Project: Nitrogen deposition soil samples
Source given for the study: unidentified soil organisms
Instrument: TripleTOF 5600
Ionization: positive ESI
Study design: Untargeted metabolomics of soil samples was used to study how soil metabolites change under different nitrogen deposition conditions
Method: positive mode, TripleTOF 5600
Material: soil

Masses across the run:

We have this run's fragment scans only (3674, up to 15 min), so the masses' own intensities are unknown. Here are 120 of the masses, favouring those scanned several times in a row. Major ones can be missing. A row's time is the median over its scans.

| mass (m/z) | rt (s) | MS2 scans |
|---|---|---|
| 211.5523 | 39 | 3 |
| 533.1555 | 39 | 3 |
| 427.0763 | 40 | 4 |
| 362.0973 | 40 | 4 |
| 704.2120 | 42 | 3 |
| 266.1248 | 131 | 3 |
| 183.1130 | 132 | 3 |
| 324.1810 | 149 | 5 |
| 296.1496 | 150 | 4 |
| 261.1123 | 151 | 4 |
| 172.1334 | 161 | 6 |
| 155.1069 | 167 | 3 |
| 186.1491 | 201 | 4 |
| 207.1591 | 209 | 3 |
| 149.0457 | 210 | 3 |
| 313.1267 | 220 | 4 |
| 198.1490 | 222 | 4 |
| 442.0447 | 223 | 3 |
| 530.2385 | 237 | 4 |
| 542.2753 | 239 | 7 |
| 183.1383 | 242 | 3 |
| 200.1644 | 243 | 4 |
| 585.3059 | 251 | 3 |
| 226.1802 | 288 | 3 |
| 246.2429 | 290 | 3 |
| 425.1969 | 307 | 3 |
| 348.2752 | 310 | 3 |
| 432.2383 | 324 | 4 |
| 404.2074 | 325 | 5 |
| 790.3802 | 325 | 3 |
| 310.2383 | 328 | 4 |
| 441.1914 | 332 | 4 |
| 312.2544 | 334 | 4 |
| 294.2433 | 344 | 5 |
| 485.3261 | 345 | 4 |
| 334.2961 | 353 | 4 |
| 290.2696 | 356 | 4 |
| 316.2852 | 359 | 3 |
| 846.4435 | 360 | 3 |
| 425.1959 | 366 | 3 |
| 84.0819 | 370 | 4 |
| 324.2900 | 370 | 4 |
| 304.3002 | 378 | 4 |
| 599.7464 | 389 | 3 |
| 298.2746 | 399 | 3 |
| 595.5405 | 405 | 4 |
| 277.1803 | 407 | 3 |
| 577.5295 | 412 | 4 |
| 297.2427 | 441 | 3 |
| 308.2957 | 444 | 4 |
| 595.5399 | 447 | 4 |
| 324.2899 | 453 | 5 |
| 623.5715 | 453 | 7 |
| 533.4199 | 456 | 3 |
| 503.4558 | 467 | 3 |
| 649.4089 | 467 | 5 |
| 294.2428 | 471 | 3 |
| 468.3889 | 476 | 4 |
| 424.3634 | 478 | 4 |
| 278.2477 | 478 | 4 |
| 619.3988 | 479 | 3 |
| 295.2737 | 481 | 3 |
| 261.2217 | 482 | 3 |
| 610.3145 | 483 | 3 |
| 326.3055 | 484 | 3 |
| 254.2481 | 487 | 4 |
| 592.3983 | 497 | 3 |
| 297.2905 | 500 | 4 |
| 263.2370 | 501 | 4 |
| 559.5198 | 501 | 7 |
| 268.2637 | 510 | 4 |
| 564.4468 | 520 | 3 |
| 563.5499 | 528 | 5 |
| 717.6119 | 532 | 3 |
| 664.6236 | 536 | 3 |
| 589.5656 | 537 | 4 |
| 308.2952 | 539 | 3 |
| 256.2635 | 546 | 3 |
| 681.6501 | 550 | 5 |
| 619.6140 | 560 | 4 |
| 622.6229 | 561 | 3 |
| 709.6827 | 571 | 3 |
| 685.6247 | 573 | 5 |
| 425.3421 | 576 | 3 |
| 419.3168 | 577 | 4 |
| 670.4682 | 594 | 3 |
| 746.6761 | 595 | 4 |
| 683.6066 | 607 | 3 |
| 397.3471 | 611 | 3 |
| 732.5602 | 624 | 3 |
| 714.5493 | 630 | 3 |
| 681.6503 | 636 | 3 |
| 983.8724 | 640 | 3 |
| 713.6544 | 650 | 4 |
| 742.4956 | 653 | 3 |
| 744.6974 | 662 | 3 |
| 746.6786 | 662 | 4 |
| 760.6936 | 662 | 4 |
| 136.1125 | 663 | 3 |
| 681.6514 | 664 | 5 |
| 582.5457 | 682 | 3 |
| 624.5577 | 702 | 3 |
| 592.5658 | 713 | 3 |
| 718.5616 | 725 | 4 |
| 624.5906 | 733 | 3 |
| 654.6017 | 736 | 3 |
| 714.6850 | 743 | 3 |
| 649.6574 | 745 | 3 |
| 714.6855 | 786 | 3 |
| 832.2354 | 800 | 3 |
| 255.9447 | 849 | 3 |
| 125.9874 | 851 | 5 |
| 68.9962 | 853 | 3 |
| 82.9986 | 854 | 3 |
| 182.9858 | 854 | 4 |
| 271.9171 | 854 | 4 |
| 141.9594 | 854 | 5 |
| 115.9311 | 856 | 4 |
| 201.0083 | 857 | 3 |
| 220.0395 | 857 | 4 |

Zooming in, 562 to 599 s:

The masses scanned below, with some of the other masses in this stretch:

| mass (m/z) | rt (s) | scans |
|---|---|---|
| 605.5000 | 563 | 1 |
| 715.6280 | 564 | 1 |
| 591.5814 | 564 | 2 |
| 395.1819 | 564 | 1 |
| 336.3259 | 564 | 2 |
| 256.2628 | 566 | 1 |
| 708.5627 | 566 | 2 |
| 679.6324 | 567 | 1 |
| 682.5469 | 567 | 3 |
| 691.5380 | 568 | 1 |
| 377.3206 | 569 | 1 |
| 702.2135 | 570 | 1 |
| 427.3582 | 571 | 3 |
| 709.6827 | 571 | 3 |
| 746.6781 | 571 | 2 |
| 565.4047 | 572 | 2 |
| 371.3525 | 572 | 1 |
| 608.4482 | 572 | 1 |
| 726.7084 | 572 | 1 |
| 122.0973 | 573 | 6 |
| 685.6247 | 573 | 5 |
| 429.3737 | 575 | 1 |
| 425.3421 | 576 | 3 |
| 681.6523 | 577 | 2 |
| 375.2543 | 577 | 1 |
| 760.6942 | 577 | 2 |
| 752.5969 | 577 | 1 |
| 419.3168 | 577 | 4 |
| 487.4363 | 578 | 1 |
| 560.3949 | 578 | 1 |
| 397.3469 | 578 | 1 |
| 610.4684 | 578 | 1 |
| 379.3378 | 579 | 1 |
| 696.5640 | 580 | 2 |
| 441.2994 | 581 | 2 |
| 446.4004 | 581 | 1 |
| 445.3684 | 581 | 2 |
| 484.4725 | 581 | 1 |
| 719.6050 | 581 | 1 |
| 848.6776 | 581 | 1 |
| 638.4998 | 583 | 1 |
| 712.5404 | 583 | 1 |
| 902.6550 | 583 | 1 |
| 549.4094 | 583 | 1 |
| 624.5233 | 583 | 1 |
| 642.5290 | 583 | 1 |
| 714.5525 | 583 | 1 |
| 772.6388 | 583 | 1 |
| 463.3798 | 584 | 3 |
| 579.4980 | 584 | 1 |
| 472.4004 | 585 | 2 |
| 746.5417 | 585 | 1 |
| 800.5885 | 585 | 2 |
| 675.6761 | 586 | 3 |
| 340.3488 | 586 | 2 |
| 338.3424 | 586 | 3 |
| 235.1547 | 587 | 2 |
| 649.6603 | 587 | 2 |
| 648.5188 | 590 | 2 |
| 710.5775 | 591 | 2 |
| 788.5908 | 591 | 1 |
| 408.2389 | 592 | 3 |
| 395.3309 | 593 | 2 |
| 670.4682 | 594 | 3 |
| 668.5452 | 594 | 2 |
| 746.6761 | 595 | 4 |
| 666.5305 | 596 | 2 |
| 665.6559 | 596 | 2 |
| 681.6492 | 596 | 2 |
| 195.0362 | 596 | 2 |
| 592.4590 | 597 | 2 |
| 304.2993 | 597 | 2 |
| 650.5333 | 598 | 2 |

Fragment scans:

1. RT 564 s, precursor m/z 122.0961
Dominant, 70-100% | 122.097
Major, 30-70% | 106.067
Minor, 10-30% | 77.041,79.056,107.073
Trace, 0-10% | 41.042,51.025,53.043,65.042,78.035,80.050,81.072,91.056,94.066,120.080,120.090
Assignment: Composition C8H12N+; not identified further. This scan alone may not settle the call.

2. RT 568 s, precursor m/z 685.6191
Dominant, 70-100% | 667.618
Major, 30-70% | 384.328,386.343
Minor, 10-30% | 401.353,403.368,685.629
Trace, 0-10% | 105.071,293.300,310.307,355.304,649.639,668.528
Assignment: Ion C44H81N2O3+, likely [M+H]+ of C44H80N2O3; structure open. (p = 0.87). Class: Fatty Acyls.
Structure candidates for C44H80N2O3 [M+H]+, most likely first:
  CCCCCCCCCCCCCCCCCC(=O)NCc1cccc(CNC(=O)CCCCCCCCCCC(O)CCCCCC)c1 (23%)
  CCCCCCCCCCCCCCCCCC(=O)NCc1cccc(CNC(=O)CCCCCCCCCCCCCCCCCO)c1 (in silico) (3%)
  none of these (74%)
Peak formulas, by exact mass:
  685.629 precursor
  667.618 C44H79N2O2+ loss of H2O
  403.368 C26H47N2O+
  401.353 C26H45N2O+
  386.343 C26H44NO+
  384.328 C26H42NO+
  105.071 C8H9+

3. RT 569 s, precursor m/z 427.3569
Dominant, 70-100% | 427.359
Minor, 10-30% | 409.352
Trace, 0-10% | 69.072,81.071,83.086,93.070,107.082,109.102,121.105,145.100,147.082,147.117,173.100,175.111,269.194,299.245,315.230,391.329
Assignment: Composition C29H47O2+; not identified further. (p = 0.97).
Peak formulas, by exact mass:
  427.359 precursor
  409.352 C29H45O+ loss of H2O
  175.111 C12H15O+
  147.117 C11H15+
  147.082 C10H11O+
  109.102 C8H13+
  93.070 C7H9+
  83.086 C6H11+
  81.071 C6H9+
  69.072 C5H9+

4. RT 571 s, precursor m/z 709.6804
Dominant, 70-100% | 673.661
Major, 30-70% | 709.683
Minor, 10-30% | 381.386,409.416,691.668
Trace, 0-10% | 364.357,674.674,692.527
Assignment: Ion C44H89N2O4+, likely [M+H]+ of C44H88N2O4; structure open. (p = 0.90).
Structure candidates for C44H88N2O4 [M+H]+, most likely first:
  CCCCCCC(O)CCCCCCCCCCC(=O)NCCCCCCCCNC(=O)CCCCCCCCCCC(O)CCCCCC (in silico) (13%)
  2-hydroxy-N-[4-(2-hydroxyicosanoylamino)butyl]icosanamide, CCCCCCCCCCCCCCCCCCC(O)C(=O)NCCCCNC(=O)C(O)CCCCCCCCCCCCCCCCCC (4%)
  CCCCCCCCC(O)CCCCCCCCCCC(=O)NCCCCCCNC(=O)CCCCCCCCCCC(O)CCCCCC (in silico) (3%)
  none of these (80%)
Peak formulas, by exact mass:
  709.683 precursor
  691.668 C44H87N2O3+ loss of H2O
  673.661 C44H85N2O2+ loss of 2 H2O
  409.416 C26H53N2O+
  381.386 C24H49N2O+
  364.357 C24H46NO+

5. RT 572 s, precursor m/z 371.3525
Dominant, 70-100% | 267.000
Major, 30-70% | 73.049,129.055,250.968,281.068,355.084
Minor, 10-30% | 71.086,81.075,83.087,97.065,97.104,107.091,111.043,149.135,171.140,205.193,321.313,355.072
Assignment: Best ion formula, uncertain: C23H47O3+. This scan alone may not settle the call. Some main peaks are unassigned, so the spectrum may be mixed.

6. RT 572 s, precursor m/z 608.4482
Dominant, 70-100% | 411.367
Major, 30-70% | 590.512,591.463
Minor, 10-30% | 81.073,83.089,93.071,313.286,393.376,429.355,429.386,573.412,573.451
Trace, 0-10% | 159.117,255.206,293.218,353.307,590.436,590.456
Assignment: Best ion formula, uncertain: C35H62NO7+. This scan alone may not settle the call.

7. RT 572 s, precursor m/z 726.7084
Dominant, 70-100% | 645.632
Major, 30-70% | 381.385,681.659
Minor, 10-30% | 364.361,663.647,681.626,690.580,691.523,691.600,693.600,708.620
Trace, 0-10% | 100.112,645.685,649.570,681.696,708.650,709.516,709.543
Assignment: Best ion formula, uncertain: C44H92N3O4+. Another ion of the same compound would help confirm this. (p = 0.89).
Peak formulas, by exact mass:
  681.659 C42H85N2O4+ loss of C2H7N
  663.647 C42H83N2O3+
  645.632 C42H81N2O2+
  381.385 C24H49N2O+
  364.361 C24H46NO+
  100.112 C6H14N+

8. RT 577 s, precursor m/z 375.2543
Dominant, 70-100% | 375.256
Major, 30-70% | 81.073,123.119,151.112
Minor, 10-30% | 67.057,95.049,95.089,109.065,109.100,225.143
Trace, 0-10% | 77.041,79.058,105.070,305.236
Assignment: Composition C23H35O4+; not identified further. (p = 0.98).
Peak formulas, by exact mass:
  375.256 precursor
  151.112 C10H15O+
  123.119 C9H15+
  109.100 C8H13+
  109.065 C7H9O+
  105.070 C8H9+
  95.049 C6H7O+

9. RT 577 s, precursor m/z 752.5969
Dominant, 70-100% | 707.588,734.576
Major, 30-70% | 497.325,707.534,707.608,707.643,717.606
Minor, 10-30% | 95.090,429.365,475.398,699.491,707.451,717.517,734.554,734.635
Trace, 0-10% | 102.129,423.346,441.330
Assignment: Fragments with one fitting formula: 102.129 C6H16N+.

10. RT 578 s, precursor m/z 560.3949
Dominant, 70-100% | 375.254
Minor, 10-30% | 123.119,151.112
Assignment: Level 3: TG 30:6 | C33H50O6 | [M+NH4]+.
Peak formulas, by exact mass:
  375.254 C23H35O4+
  151.112 C10H15O+
  123.119 C9H15+

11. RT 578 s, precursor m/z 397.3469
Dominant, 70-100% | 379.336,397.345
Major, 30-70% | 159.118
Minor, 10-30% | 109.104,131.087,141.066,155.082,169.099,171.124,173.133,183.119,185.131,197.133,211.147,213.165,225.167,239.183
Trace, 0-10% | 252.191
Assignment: Composition C28H45O+; not identified further. (p = 1.00). Class: Steroids and steroid derivatives.
Structure candidates for C28H44O [M+H]+, most likely first:
  ergosta-5,7,24(28)-trien-3beta-ol, C=C(CCC(C)C1CCC2C3=CC=C4CC(O)CCC4(C)C3CCC21C)C(C)C (24%)
  CC(C)=C(C)CCC(C)C1CCC2C3=CC=C4CC(O)CCC4(C)C3CCC21C (13%)
  CC=C(CC)CCC(C)C1CCC2C3=CC=C4CC(O)CCC4(C)C3CCC21C (10%)
  CC(C)C(C)C=CC(C)C1CCC2C3=CC=C4CCCC(O)C4(C)C3CCC21C (6%)
  Ergosterol, CC(C)C(C)C=CC(C)C1CCC2C3=CC=C4CC(O)CCC4(C)C3CCC21C (5%)
  none of these (42%)
Peak formulas, by exact mass:
  397.345 precursor
  379.336 C28H43+ loss of H2O
  213.165 C16H21+
  211.147 C16H19+
  197.133 C15H17+
  185.131 C14H17+
  183.119 C14H15+
  173.133 C13H17+
  159.118 C12H15+
  131.087 C10H11+

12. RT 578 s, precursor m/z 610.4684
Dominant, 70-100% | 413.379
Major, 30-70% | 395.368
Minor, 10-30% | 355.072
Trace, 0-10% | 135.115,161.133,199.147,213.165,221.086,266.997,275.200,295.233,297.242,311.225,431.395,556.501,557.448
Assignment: Ion C35H64NO7+, likely [M+NH4]+ of C35H60O7; structure open. (p = 0.93).
Peak formulas, by exact mass:
  413.379 C29H49O+
  297.242 C18H33O3+
  275.200 C18H27O2+
  213.165 C16H21+
  199.147 C15H19+
  161.133 C12H17+

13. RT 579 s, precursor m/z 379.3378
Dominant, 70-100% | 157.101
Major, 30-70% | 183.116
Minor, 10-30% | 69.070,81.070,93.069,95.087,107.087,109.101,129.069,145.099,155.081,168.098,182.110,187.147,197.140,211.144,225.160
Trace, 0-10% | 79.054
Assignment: Formula candidates: C28H43+ 0.58. If C28H43+: assigned ions: 183.116 C14H15+, 157.101 C12H13+, 129.069 C10H9+, 109.101 C8H13+, 95.087 C7H11+, 93.069 C7H9+, 81.070 C6H9+, 79.054 C6H7+, 69.070 C5H9+.

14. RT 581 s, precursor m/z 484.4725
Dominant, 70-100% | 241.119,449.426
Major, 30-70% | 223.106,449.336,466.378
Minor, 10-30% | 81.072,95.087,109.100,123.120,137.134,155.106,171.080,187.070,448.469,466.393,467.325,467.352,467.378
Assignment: Fragments with one fitting formula: 137.134 C10H17+, 95.087 C7H11+, 81.072 C6H9+.

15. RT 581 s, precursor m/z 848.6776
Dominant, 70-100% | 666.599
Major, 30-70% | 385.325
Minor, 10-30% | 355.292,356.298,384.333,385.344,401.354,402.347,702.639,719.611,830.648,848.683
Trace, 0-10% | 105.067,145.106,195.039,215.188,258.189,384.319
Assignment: Best ion formula, uncertain: C54H90NO6+. (p = 0.53).
Peak formulas, by exact mass:
  848.683 precursor
  719.611 C52H79O+
  702.639 C45H84NO4+
  385.344 C27H45O+
  356.298 C24H38NO+

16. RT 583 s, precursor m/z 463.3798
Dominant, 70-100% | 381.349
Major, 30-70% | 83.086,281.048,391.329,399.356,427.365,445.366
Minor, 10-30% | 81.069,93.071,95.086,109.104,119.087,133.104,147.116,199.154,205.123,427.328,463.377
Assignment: Best ion formula, uncertain: C29H51O4+.

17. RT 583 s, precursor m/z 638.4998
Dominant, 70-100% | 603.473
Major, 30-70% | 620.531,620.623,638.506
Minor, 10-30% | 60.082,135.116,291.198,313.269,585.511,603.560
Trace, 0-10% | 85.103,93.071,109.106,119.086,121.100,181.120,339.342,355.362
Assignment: Fragments with one fitting formula: 119.086 C9H11+, 93.071 C7H9+, 85.103 C6H13+, 60.082 C3H10N+.

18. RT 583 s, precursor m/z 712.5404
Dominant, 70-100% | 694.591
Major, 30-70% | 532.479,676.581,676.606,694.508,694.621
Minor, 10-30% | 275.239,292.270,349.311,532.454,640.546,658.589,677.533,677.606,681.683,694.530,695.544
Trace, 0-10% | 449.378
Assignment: Neutral losses: H2O to 694.530, C6H12O6 to 532.479.

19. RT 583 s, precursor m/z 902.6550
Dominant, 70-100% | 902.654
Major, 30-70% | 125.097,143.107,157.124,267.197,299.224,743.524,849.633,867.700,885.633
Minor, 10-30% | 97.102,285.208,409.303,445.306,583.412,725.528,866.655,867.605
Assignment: Neutral losses: NH3 to 885.633. Fragments with one fitting formula: 97.102 C7H13+.

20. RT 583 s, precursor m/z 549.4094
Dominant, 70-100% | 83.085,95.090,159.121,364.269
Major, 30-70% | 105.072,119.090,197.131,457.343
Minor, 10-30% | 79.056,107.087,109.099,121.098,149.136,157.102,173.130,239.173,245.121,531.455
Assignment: Fragments with one fitting formula: 157.102 C12H13+, 107.087 C8H11+, 83.085 C6H11+.

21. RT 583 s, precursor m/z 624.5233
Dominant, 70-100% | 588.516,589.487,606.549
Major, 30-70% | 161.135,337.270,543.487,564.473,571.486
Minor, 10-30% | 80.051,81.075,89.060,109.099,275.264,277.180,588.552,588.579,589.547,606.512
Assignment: Best ion formula, uncertain: C37H70NO6+.

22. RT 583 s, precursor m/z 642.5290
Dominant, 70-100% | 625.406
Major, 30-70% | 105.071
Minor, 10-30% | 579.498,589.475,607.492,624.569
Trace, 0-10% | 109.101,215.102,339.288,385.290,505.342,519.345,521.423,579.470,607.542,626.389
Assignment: Best ion formula, uncertain: C37H72NO7+. This scan alone may not settle the call.

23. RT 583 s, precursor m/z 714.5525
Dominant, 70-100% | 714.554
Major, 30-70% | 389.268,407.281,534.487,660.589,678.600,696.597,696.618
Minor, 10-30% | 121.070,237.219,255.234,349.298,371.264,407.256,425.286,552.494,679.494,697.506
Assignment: Best ion formula, uncertain: C40H76NO9+.

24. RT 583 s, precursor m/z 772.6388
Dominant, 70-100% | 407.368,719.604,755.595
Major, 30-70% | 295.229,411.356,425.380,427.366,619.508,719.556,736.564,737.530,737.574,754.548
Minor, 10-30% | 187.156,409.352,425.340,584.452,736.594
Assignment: Not annotated.

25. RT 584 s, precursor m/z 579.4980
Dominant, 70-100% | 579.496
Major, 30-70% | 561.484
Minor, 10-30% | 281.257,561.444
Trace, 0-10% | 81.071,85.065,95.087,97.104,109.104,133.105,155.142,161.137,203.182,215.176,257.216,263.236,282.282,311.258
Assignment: Best ion formula, uncertain: C36H67O5+.

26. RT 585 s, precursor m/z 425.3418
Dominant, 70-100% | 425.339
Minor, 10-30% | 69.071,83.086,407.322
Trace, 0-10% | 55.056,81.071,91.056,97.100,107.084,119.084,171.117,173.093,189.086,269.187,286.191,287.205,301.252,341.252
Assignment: [M+H]+ of C29H44O2; best candidate, uncertain: stigmasta-4,22-diene-3,6-dione, CCC(C=CC(C)C1CCC2C3CC(=O)C4=CC(=O)CCC4(C)C3CCC12C)C(C)C. (p = 0.70). Class: Steroids and steroid derivatives.
Structure candidates for C29H44O2 [M+H]+, most likely first:
  stigmasta-4,22-diene-3,6-dione, CCC(C=CC(C)C1CCC2C3CC(=O)C4=CC(=O)CCC4(C)C3CCC12C)C(C)C (70%)
  none of these (30%)
Peak formulas, by exact mass:
  425.339 precursor
  301.252 C21H33O+
  171.117 C13H15+
  119.084 C9H11+
  83.086 C6H11+
  81.071 C6H9+
  69.071 C5H9+
  55.056 C4H7+

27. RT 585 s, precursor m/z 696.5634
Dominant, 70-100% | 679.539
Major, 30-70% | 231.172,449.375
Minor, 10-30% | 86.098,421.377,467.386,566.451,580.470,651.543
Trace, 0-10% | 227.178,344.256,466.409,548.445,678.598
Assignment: Ion C38H74N5O6+, likely [M+NH4]+ of C38H70N4O6; structure open. (p = 0.88).
Peak formulas, by exact mass:
  679.539 C38H71N4O6+ loss of NH3
  651.543 C37H71N4O5+ loss of CH3NO
  580.470 C33H62N3O5+
  566.451 C32H60N3O5+
  466.409 C26H52N5O2+
  231.172 C11H23N2O3+

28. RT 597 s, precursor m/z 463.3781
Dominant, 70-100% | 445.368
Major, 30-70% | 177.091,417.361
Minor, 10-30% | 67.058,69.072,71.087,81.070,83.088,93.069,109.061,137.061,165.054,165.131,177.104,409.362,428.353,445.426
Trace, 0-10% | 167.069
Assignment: Best ion formula, uncertain: C29H51O4+. (p = 0.61).
Structure candidates for C29H50O4 [M+H]+, most likely first:
  Alpha-Tocospiro A, CC(=O)C1(O)C(C)=C(C)C(=O)C12CCC(C)(CCCC(C)CCCC(C)CCCC(C)C)O2 (9%)
  CC(=O)C12OC(C)(CCCC(C)CCCC(C)CCCC(C)C)CCC1(O)C(=O)C(C)=C2C (4%)
  none of these (87%)
Peak formulas, by exact mass:
  445.368 C29H49O3+ loss of H2O
  177.091 C11H13O2+
  165.054 C9H9O3+
  137.061 C8H9O2+
  93.069 C7H9+
  81.070 C6H9+
  71.087 C5H11+

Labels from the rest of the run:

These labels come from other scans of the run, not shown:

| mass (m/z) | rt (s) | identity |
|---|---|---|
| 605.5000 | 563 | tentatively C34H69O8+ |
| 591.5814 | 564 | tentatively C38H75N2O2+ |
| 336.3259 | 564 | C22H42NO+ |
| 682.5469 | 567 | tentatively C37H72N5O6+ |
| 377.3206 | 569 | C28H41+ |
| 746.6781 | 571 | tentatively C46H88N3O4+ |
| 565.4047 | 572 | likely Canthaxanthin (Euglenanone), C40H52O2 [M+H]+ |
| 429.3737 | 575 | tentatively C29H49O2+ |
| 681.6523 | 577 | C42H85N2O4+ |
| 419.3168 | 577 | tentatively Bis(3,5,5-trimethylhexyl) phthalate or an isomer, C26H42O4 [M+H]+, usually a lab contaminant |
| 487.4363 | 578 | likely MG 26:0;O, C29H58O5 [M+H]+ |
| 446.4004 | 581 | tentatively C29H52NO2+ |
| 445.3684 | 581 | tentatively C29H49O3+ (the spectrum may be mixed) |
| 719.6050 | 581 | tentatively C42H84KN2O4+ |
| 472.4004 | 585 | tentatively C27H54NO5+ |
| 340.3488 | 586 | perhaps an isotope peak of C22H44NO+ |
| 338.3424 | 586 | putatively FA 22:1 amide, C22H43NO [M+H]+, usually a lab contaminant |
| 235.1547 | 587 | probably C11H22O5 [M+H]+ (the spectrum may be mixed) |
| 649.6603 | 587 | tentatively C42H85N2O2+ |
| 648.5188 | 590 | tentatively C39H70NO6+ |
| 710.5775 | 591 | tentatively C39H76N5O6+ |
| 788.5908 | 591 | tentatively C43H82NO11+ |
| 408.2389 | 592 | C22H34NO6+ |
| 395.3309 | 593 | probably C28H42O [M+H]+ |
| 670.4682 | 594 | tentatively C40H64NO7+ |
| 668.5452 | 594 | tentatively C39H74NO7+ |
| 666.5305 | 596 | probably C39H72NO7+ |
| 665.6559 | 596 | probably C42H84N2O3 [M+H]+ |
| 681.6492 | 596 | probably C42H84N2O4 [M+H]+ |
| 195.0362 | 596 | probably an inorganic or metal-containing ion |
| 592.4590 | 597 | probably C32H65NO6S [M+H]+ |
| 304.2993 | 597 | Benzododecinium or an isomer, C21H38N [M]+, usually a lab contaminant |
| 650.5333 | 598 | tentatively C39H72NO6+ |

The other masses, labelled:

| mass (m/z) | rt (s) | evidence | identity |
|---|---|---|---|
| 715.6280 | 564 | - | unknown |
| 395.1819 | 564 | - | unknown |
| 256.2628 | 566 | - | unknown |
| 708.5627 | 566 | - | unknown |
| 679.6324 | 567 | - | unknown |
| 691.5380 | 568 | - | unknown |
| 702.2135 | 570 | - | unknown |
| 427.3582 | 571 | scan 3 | C29H47O2+ |
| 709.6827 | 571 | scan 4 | probably C44H88N2O4 [M+H]+ |
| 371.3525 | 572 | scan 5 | tentatively C23H47O3+ (the spectrum may be mixed) |
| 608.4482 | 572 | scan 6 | tentatively C35H62NO7+ |
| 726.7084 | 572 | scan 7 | tentatively C44H92N3O4+ |
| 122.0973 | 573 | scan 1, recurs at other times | probably C8H12N+ (perhaps background, or a peak's tail) |
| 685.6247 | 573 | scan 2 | probably C44H80N2O3 [M+H]+ |
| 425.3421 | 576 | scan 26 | tentatively stigmasta-4,22-diene-3,6-dione, C29H44O2 [M+H]+ |
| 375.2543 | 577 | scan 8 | C23H35O4+ |
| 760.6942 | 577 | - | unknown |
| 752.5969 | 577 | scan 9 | unknown |
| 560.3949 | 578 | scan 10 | TG 30:6, C33H50O6 [M+NH4]+ |
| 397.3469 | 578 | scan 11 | C28H45O+ |
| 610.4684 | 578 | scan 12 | probably C35H60O7 [M+NH4]+ |
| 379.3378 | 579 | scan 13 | unknown |
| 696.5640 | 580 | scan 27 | probably C38H70N4O6 [M+NH4]+ |
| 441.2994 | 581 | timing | probably [M+Na]+ of the molecule that gives 419.3168 (tentatively Bis(3,5,5-trimethylhexyl) phthalate or an isomer), usually a lab contaminant |
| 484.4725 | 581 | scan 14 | unknown |
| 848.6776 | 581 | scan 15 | tentatively C54H90NO6+ |
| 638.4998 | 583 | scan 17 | unknown |
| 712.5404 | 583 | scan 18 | unknown |
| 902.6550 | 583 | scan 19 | unknown |
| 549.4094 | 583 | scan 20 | unknown |
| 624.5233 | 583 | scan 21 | tentatively C37H70NO6+ |
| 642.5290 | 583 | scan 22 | tentatively C37H72NO7+ |
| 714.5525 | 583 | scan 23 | tentatively C40H76NO9+ |
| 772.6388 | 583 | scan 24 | unknown |
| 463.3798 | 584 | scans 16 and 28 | tentatively C29H51O4+ |
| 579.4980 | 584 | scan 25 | tentatively C36H67O5+ |
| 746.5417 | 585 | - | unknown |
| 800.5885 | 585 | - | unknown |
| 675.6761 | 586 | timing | probably [2M+H]+ of the molecule that gives 338.3424 (putatively FA 22:1 amide), usually a lab contaminant |
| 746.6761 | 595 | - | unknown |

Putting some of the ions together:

- At 577 s, 2 masses probably come from one molecule, tentatively Bis(3,5,5-trimethylhexyl) phthalate or an isomer (C26H42O4), usually a lab contaminant: 419.3168 [M+H]+ and 441.2994 [M+Na]+.
- At 586 s, 2 masses probably come from one molecule, putatively FA 22:1 amide (C22H43NO), usually a lab contaminant: 338.3424 [M+H]+ and 675.6761 [2M+H]+.